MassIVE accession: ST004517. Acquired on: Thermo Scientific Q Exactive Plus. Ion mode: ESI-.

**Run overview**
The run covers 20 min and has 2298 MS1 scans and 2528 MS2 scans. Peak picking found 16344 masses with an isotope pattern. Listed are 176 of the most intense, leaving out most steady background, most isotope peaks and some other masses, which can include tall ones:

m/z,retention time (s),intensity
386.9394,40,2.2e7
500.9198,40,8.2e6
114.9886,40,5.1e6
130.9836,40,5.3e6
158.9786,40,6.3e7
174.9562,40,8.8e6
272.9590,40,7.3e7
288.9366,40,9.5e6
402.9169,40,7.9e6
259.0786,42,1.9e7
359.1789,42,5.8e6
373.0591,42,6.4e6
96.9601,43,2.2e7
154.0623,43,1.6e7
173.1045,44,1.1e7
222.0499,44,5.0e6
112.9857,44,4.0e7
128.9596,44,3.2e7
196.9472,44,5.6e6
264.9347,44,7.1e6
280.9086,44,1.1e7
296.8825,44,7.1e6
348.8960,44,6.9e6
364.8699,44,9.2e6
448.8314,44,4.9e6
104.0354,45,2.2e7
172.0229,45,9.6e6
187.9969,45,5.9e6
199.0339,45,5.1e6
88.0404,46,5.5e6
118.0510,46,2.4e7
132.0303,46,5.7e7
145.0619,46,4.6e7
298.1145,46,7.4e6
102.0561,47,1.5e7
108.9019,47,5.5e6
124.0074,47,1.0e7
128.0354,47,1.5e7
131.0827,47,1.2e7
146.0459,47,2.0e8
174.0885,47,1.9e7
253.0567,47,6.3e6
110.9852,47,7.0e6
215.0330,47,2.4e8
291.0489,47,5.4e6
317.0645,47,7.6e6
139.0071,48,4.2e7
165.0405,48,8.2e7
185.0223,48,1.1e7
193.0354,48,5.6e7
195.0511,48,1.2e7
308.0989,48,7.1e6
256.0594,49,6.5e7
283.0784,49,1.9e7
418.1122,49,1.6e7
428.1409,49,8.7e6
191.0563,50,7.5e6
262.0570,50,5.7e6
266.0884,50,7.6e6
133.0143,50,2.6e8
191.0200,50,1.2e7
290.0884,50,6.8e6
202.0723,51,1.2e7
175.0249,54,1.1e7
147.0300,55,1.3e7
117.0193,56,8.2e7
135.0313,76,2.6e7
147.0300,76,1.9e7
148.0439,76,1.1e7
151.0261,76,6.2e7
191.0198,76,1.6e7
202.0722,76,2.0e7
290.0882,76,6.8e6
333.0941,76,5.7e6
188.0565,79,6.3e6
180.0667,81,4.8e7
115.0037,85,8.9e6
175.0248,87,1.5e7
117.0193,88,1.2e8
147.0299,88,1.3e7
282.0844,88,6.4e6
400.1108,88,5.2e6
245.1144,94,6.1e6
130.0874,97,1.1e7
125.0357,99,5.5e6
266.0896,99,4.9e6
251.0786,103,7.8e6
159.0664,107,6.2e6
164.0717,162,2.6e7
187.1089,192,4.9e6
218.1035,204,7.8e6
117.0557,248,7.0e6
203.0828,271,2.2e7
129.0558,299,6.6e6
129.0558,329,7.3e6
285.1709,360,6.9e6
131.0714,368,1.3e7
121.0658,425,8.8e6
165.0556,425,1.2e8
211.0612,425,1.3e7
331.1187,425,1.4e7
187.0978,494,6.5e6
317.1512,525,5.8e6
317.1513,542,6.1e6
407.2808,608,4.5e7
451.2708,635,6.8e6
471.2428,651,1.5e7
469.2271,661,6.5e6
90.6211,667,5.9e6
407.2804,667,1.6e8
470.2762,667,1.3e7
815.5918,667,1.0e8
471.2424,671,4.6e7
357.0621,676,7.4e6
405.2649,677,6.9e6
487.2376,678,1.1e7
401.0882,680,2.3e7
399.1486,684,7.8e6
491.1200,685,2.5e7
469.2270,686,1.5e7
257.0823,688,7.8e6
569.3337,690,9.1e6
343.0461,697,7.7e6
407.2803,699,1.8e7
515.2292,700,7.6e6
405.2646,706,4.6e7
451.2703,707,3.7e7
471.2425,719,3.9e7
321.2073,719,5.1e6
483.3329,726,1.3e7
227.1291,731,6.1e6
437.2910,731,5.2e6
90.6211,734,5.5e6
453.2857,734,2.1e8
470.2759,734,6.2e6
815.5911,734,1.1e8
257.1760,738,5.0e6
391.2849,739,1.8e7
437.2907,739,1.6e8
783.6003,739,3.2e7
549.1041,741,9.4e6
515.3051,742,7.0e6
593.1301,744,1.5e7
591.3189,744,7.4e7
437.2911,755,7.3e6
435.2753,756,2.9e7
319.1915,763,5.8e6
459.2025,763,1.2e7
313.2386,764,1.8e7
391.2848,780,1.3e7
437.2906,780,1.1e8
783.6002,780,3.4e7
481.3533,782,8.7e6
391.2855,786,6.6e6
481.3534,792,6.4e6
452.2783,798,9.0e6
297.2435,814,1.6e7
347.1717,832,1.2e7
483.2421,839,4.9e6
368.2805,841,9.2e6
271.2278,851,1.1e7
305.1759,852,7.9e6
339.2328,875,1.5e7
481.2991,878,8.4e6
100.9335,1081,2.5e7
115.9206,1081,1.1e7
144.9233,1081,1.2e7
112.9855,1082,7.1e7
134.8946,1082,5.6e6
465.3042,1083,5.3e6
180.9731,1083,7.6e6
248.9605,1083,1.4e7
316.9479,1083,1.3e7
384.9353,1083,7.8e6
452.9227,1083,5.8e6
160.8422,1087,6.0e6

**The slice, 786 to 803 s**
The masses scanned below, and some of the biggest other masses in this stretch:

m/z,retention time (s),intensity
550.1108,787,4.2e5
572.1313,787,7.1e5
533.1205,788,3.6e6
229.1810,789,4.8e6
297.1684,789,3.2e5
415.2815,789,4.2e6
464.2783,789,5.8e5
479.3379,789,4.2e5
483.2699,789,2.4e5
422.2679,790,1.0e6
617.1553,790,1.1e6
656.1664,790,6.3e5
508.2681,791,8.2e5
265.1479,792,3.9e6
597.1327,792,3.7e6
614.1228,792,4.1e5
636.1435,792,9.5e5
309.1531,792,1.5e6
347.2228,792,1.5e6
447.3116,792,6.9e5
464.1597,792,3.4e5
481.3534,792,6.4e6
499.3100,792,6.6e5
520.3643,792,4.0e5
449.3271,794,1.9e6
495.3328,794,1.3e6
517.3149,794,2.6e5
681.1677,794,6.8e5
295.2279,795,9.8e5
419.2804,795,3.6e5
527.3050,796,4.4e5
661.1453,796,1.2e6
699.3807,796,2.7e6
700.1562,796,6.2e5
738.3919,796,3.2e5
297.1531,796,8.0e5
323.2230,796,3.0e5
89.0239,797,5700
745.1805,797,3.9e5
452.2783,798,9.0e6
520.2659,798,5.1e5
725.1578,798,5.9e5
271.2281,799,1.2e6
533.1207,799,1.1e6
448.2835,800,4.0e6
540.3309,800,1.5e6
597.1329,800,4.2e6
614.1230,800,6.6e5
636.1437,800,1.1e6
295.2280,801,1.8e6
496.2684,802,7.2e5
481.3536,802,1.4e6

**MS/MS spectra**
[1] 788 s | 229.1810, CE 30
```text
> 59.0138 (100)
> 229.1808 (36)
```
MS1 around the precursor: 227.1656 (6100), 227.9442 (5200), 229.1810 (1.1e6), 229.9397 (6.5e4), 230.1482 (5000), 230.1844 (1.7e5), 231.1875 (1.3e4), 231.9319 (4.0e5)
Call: Ion C13H25O3-, likely [M-H]- of C13H26O3; structure open.
Possible structures for C13H26O3 [M-H]- (probability):
  3-Hydroxytridecanoic acid, CCCCCCCCCCC(O)CC(=O)O (0.13)
  something else (0.87)
Fragment ions:
  59.0138: C2H3O2-
  229.1808: C13H25O3- precursor

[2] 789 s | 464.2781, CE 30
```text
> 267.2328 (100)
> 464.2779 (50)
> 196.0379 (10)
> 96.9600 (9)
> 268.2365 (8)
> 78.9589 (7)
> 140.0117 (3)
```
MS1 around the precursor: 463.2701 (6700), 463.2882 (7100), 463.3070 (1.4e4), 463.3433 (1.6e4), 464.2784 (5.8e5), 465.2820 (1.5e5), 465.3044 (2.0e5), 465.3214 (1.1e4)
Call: Level 3: LPE 17:1 | C22H44NO7P | [M-H]-.
Fragment ions:
  78.9589: O3P-
  196.0379: C5H11NO5P-
  267.2328: C17H31O2-
  464.2779: C22H43NO7P- precursor

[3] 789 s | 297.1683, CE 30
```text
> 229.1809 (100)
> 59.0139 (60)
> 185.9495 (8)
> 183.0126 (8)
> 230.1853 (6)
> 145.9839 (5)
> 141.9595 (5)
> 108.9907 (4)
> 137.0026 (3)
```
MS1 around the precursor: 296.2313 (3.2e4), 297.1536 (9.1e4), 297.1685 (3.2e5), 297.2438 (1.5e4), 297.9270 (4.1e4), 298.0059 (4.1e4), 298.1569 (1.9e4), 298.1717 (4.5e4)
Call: Appears at about the same time as scan 1, and the two masses fit one molecule, C13H26O3, as [M-H]- there and [M-H+HCOONa]- here. So this ion is probably C14H26NaO5-.
Fragment ions:
  59.0139: C2H3O2-
  229.1809: C13H25O3-

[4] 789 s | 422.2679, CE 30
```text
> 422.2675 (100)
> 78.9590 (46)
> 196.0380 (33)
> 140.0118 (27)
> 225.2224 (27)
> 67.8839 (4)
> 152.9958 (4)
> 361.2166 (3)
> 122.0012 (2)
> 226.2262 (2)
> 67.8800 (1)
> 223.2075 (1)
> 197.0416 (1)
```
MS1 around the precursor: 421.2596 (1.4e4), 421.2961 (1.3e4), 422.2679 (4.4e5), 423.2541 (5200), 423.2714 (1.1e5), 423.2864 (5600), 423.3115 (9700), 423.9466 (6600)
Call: Ion formula C20H41NO6P-; adduct and structure open. Class: Glycerophospholipids.
Fragment ions:
  78.9590: O3P-
  122.0012: C2H5NO3P-
  140.0118: C2H7NO4P-
  152.9958: C3H6O5P-
  196.0380: C5H11NO5P-
  225.2224: C15H29O-
  422.2675: C20H41NO6P- precursor

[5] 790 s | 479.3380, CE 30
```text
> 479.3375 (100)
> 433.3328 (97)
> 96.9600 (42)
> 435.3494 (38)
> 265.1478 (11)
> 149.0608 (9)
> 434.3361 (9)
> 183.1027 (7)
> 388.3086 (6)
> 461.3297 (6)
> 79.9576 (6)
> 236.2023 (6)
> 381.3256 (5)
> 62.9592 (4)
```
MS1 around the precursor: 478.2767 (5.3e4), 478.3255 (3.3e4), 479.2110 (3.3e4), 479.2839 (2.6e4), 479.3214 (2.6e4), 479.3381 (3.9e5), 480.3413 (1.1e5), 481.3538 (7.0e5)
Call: Ion formula C28H47O6-; adduct and structure open.
Fragment ions:
  149.0608: C9H9O2-
  183.1027: C10H15O3-
  433.3328: C27H45O4-
  479.3375: C28H47O6- precursor

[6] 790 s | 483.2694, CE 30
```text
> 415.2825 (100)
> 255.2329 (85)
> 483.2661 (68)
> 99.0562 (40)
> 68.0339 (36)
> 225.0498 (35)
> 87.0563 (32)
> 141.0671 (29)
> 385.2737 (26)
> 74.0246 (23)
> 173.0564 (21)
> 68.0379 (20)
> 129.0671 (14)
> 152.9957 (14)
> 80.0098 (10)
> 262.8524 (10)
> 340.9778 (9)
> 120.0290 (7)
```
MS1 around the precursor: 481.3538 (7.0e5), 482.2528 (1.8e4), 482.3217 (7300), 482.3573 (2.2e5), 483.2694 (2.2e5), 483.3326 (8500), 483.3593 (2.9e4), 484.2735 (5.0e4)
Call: Best ion formula, uncertain: C22H40N2NaO8-. This ion alone may not settle the call.
Fragment ions:
  74.0246: C2H4NO2-
  87.0563: C3H7N2O-
  99.0562: C4H7N2O-
  129.0671: C5H9N2O2-
  141.0671: C6H9N2O2-
  173.0564: C6H9N2O4-
  225.0498: C7H10N2NaO5-
  255.2329: C16H31O2-
  415.2825: C21H39N2O6-
  483.2661: C22H40N2NaO8- precursor

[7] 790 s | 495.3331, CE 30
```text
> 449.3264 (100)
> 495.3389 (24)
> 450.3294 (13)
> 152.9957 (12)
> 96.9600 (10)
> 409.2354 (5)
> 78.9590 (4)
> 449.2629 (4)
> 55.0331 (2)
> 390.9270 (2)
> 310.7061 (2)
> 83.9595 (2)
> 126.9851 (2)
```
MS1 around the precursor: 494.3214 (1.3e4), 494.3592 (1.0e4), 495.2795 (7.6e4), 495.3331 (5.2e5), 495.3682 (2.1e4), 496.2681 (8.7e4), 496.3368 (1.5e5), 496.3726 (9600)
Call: Best ion formula, uncertain: C28H47O7-. Class: Steroids and steroid derivatives. A better scan would help confirm this.
Fragment ions:
  449.3264: C27H45O5-

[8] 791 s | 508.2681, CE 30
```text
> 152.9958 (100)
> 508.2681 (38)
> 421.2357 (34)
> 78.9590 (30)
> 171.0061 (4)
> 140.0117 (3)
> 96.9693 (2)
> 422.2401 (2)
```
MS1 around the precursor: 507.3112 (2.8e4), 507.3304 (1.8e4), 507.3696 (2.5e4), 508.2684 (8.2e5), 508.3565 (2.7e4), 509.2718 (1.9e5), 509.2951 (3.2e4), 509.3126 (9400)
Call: Probably LPS 17:1, C23H44NO9P, as [M-H]-.
Fragment ions:
  78.9590: O3P-
  152.9958: C3H6O5P-
  171.0061: C3H8O6P-
  421.2357: C20H38O7P-
  508.2681: C23H43NO9P- precursor

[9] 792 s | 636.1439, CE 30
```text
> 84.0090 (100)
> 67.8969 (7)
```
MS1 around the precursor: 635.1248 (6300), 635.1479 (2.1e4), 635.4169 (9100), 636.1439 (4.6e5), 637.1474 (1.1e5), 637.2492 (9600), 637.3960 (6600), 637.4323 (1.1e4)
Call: Candidate ion formulas, none certain: C35H27NO9P-, score 0.45. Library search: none.

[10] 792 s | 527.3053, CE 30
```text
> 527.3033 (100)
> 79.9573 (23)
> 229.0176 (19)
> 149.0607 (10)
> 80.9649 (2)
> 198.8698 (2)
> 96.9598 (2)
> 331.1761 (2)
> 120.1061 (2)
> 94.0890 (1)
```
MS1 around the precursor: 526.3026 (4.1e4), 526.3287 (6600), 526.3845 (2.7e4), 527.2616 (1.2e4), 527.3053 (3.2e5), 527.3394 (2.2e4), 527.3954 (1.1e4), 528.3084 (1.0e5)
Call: Ion C28H47O7S-; neutral C28H48O7S, RDBE 5; structure open.
Fragment ions:
  80.9649: HO3S-
  96.9598: HO4S-
  149.0607: C9H9O2-
  229.0176: C9H9O5S-
  331.1761: C16H27O7-
  527.3033: C28H47O7S- precursor

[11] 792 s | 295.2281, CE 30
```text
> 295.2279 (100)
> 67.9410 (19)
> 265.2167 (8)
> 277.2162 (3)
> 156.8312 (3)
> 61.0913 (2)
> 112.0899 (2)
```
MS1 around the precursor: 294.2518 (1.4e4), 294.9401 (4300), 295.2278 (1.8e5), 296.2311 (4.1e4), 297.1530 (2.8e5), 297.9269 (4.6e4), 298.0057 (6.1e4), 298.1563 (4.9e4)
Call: Best ion formula, uncertain: C18H31O3-.

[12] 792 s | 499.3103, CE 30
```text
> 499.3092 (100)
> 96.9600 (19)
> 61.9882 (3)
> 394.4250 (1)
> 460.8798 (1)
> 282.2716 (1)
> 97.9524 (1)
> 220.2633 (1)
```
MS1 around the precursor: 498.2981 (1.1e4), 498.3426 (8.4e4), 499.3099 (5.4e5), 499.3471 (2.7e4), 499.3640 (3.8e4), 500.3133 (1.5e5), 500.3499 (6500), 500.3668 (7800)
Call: Best ion formula, uncertain: C27H47O6S-.
Fragment ions:
  96.9600: HO4S-
  499.3092: C27H47O6S- precursor

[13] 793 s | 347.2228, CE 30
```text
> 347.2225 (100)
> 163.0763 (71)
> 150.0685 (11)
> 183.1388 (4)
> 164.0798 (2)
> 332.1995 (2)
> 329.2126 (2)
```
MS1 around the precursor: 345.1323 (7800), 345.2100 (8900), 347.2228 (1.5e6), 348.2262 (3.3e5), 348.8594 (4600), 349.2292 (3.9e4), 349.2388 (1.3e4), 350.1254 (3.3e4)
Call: Tentatively 7'-Carboxy-alpha-chromanol, Cc1c(C)c2c(c(C)c1O)CCC(C)(CCCC(C)CCC(=O)O)O2 (C21H32O4, [M-H]-). Class: Benzopyrans.
Possible structures for C21H32O4 [M-H]- (probability):
  7'-Carboxy-alpha-chromanol, Cc1c(C)c2c(c(C)c1O)CCC(C)(CCCC(C)CCC(=O)O)O2 (0.68)
  something else (0.32)
Fragment ions:
  150.0685: C9H10O2-•
  163.0763: C10H11O2-
  183.1388: C11H19O2-
  347.2225: C21H31O4- precursor

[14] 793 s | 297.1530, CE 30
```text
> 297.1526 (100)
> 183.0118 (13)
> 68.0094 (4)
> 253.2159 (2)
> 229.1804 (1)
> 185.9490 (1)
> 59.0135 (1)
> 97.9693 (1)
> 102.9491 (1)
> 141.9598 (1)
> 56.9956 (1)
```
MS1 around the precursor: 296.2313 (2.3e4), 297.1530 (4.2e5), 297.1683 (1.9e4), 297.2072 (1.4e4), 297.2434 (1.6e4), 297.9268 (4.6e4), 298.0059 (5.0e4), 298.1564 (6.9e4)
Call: Ion C16H25O3S-, likely [M-H]- of C16H26O3S; structure open. Class: Benzene and substituted derivatives. A better scan would help confirm this.
Possible structures for C16H26O3S [M-H]- (probability):
  4-decan-3-ylbenzenesulfonic acid, CCCCCCCC(CC)c1ccc(S(=O)(=O)O)cc1 (0.17)
  4-decan-2-ylbenzenesulfonic acid, CCCCCCCCC(C)c1ccc(S(=O)(=O)O)cc1 (0.06)
  4-decylbenzenesulfonic acid, CCCCCCCCCCc1ccc(S(=O)(=O)O)cc1 (0.04)
  4-decan-5-ylbenzenesulfonic acid, CCCCCC(CCCC)c1ccc(S(=O)(=O)O)cc1 (0.04)
  C10-LAS, CCCCCCC(CCC)c1ccc(S(=O)(=O)O)cc1 (0.03)
  something else (0.66)
Fragment ions:
  59.0135: C2H3O2-
  183.0118: C8H7O3S-
  297.1526: C16H25O3S- precursor

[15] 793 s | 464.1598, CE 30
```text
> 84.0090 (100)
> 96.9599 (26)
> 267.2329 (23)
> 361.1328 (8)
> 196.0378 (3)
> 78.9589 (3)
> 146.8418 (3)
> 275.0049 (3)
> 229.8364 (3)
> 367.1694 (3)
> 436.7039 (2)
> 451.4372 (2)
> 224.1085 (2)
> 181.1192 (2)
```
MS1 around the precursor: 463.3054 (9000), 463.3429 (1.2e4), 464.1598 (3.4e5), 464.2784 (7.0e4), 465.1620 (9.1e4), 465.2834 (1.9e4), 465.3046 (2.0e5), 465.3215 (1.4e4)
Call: Candidate ion formulas, none certain: C19H30NO10S-, score 0.36. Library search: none.

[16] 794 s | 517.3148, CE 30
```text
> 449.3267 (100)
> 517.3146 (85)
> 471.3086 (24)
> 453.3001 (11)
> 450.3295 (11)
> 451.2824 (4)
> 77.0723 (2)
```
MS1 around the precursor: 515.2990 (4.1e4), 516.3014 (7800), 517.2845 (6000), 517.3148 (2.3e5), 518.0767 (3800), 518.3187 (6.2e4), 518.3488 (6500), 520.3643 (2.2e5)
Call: Best ion formula, uncertain: C28H46NaO7-. This ion alone may not settle the call.
Fragment ions:
  449.3267: C27H45O5-
  471.3086: C27H44NaO5-
  517.3146: C28H46NaO7- precursor

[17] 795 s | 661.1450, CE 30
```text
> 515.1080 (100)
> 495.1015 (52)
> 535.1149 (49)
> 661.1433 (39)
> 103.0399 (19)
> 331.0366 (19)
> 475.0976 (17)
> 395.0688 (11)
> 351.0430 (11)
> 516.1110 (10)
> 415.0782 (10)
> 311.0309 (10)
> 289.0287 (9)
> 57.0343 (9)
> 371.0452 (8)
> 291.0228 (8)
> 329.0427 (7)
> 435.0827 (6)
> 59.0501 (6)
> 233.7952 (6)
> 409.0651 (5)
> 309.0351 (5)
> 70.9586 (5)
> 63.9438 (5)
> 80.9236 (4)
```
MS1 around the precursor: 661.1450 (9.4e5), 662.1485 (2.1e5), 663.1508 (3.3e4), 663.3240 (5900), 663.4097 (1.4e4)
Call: No confident formula. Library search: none.

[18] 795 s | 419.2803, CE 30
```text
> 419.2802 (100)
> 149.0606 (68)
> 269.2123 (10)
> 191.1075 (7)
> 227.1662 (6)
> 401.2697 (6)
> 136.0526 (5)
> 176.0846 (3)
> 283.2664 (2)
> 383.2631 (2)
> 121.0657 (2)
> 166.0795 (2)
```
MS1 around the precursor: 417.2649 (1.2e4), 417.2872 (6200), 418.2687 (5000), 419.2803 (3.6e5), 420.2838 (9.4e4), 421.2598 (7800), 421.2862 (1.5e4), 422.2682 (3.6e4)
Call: Ion C25H39O5-, likely [M-H]- of C25H40O5; structure open. Class: Prenol lipids.
Fragment ions:
  149.0606: C9H9O2-
  191.1075: C12H15O2-
  269.2123: C16H29O3-
  401.2697: C25H37O4-
  419.2802: C25H39O5- precursor

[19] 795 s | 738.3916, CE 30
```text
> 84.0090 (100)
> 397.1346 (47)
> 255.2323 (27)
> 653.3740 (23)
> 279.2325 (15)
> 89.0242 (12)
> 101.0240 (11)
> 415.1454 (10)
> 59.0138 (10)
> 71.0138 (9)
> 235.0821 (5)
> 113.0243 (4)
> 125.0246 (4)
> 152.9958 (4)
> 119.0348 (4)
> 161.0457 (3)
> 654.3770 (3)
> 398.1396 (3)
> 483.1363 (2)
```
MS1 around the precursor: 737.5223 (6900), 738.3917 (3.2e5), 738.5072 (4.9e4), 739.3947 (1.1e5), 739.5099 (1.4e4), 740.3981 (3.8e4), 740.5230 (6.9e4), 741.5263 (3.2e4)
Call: No confident formula. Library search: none.

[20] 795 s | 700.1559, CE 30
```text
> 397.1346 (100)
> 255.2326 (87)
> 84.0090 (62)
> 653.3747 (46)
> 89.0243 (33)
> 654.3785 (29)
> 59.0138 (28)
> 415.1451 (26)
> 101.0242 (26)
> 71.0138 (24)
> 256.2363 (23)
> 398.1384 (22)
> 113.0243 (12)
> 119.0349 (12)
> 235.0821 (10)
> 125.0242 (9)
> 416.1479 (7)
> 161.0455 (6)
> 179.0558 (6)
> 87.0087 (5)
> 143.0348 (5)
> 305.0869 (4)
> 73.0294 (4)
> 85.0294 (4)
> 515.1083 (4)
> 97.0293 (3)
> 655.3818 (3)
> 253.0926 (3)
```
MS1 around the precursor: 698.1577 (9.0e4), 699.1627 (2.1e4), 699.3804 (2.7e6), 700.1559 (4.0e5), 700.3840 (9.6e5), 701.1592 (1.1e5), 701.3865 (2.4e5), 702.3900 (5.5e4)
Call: No confident formula. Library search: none. The spectrum may be mixed.

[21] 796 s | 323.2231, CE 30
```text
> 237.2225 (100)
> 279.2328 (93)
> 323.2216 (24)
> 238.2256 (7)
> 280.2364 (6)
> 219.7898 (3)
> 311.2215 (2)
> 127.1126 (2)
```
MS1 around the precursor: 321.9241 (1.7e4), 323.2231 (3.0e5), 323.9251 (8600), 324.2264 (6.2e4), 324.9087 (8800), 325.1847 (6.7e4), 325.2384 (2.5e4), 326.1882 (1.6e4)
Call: Ion C19H31O4-, likely [M-H]- of C19H32O4; structure open.
Possible structures for C19H32O4 [M-H]- (probability):
  Protolichesterinic acid, C=C1C(=O)OC(CCCCCCCCCCCCC)C1C(=O)O (0.16)
  4-hydroxy-6-(14-hydroxytetradecyl)-pyran-2-one, O=c1cc(O)cc(CCCCCCCCCCCCCCO)o1 (0.08)
  something else (0.76)
Fragment ions:
  237.2225: C16H29O-
  279.2328: C18H31O2-
  323.2216: C19H31O4- precursor

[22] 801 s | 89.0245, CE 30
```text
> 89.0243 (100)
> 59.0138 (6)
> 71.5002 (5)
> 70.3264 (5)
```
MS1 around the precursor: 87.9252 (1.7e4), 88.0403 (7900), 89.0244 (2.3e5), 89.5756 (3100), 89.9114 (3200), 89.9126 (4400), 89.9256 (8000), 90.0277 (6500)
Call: Ion formula C3H5O3-; adduct and structure open. A better scan would help confirm this.

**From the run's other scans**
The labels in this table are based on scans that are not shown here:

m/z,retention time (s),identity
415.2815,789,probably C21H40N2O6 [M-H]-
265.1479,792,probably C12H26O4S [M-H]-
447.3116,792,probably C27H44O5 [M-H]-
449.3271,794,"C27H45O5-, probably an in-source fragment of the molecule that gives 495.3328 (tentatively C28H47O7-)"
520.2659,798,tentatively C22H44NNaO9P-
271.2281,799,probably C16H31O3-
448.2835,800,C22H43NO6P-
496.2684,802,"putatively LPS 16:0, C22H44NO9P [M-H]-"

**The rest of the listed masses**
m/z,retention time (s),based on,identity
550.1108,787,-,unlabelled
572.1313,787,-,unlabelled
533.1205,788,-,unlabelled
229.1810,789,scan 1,probably C13H26O3 [M-H]-
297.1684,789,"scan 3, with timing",probably [M-H+HCOONa]- of the molecule that gives 229.1810 (C13H26O3)
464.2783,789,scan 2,"LPE 17:1, C22H44NO7P [M-H]-"
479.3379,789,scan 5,C28H47O6-
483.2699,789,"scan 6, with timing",probably [M-H+HCOONa]- of the molecule that gives 415.2815 (C21H40N2O6)
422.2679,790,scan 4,C20H41NO6P-
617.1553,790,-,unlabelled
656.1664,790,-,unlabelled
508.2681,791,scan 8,"likely LPS 17:1, C23H44NO9P [M-H]-"
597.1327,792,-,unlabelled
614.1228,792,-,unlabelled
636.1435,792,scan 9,unlabelled
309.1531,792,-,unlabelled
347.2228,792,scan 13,"tentatively 7'-Carboxy-alpha-chromanol, C21H32O4 [M-H]-"
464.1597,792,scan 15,unlabelled
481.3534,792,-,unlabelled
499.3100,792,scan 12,tentatively C27H47O6S-
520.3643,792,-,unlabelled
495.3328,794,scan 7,tentatively C28H47O7-
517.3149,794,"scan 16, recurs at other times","tentatively C28H46NaO7- (perhaps background, or a peak's tail)"
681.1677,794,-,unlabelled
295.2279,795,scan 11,tentatively C18H31O3-
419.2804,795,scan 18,probably C25H40O5 [M-H]-
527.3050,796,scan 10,C28H47O7S-
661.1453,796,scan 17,unlabelled
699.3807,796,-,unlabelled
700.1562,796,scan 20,unlabelled
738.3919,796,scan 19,unlabelled
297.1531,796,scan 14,probably C16H26O3S [M-H]-
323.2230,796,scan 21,probably C19H32O4 [M-H]-
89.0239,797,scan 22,probably C3H5O3-
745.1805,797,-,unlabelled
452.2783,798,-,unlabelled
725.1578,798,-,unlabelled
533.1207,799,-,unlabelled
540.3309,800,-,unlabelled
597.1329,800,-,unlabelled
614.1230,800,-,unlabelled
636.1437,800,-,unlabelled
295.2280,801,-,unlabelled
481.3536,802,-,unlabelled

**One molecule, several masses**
- At 789 s, 2 masses probably come from one molecule, C13H26O3: 229.1810 [M-H]- and 297.1684 [M-H+HCOONa]-.
- At 789 s, 2 masses probably come from one molecule, C21H40N2O6: 415.2815 [M-H]- and 483.2699 [M-H+HCOONa]-.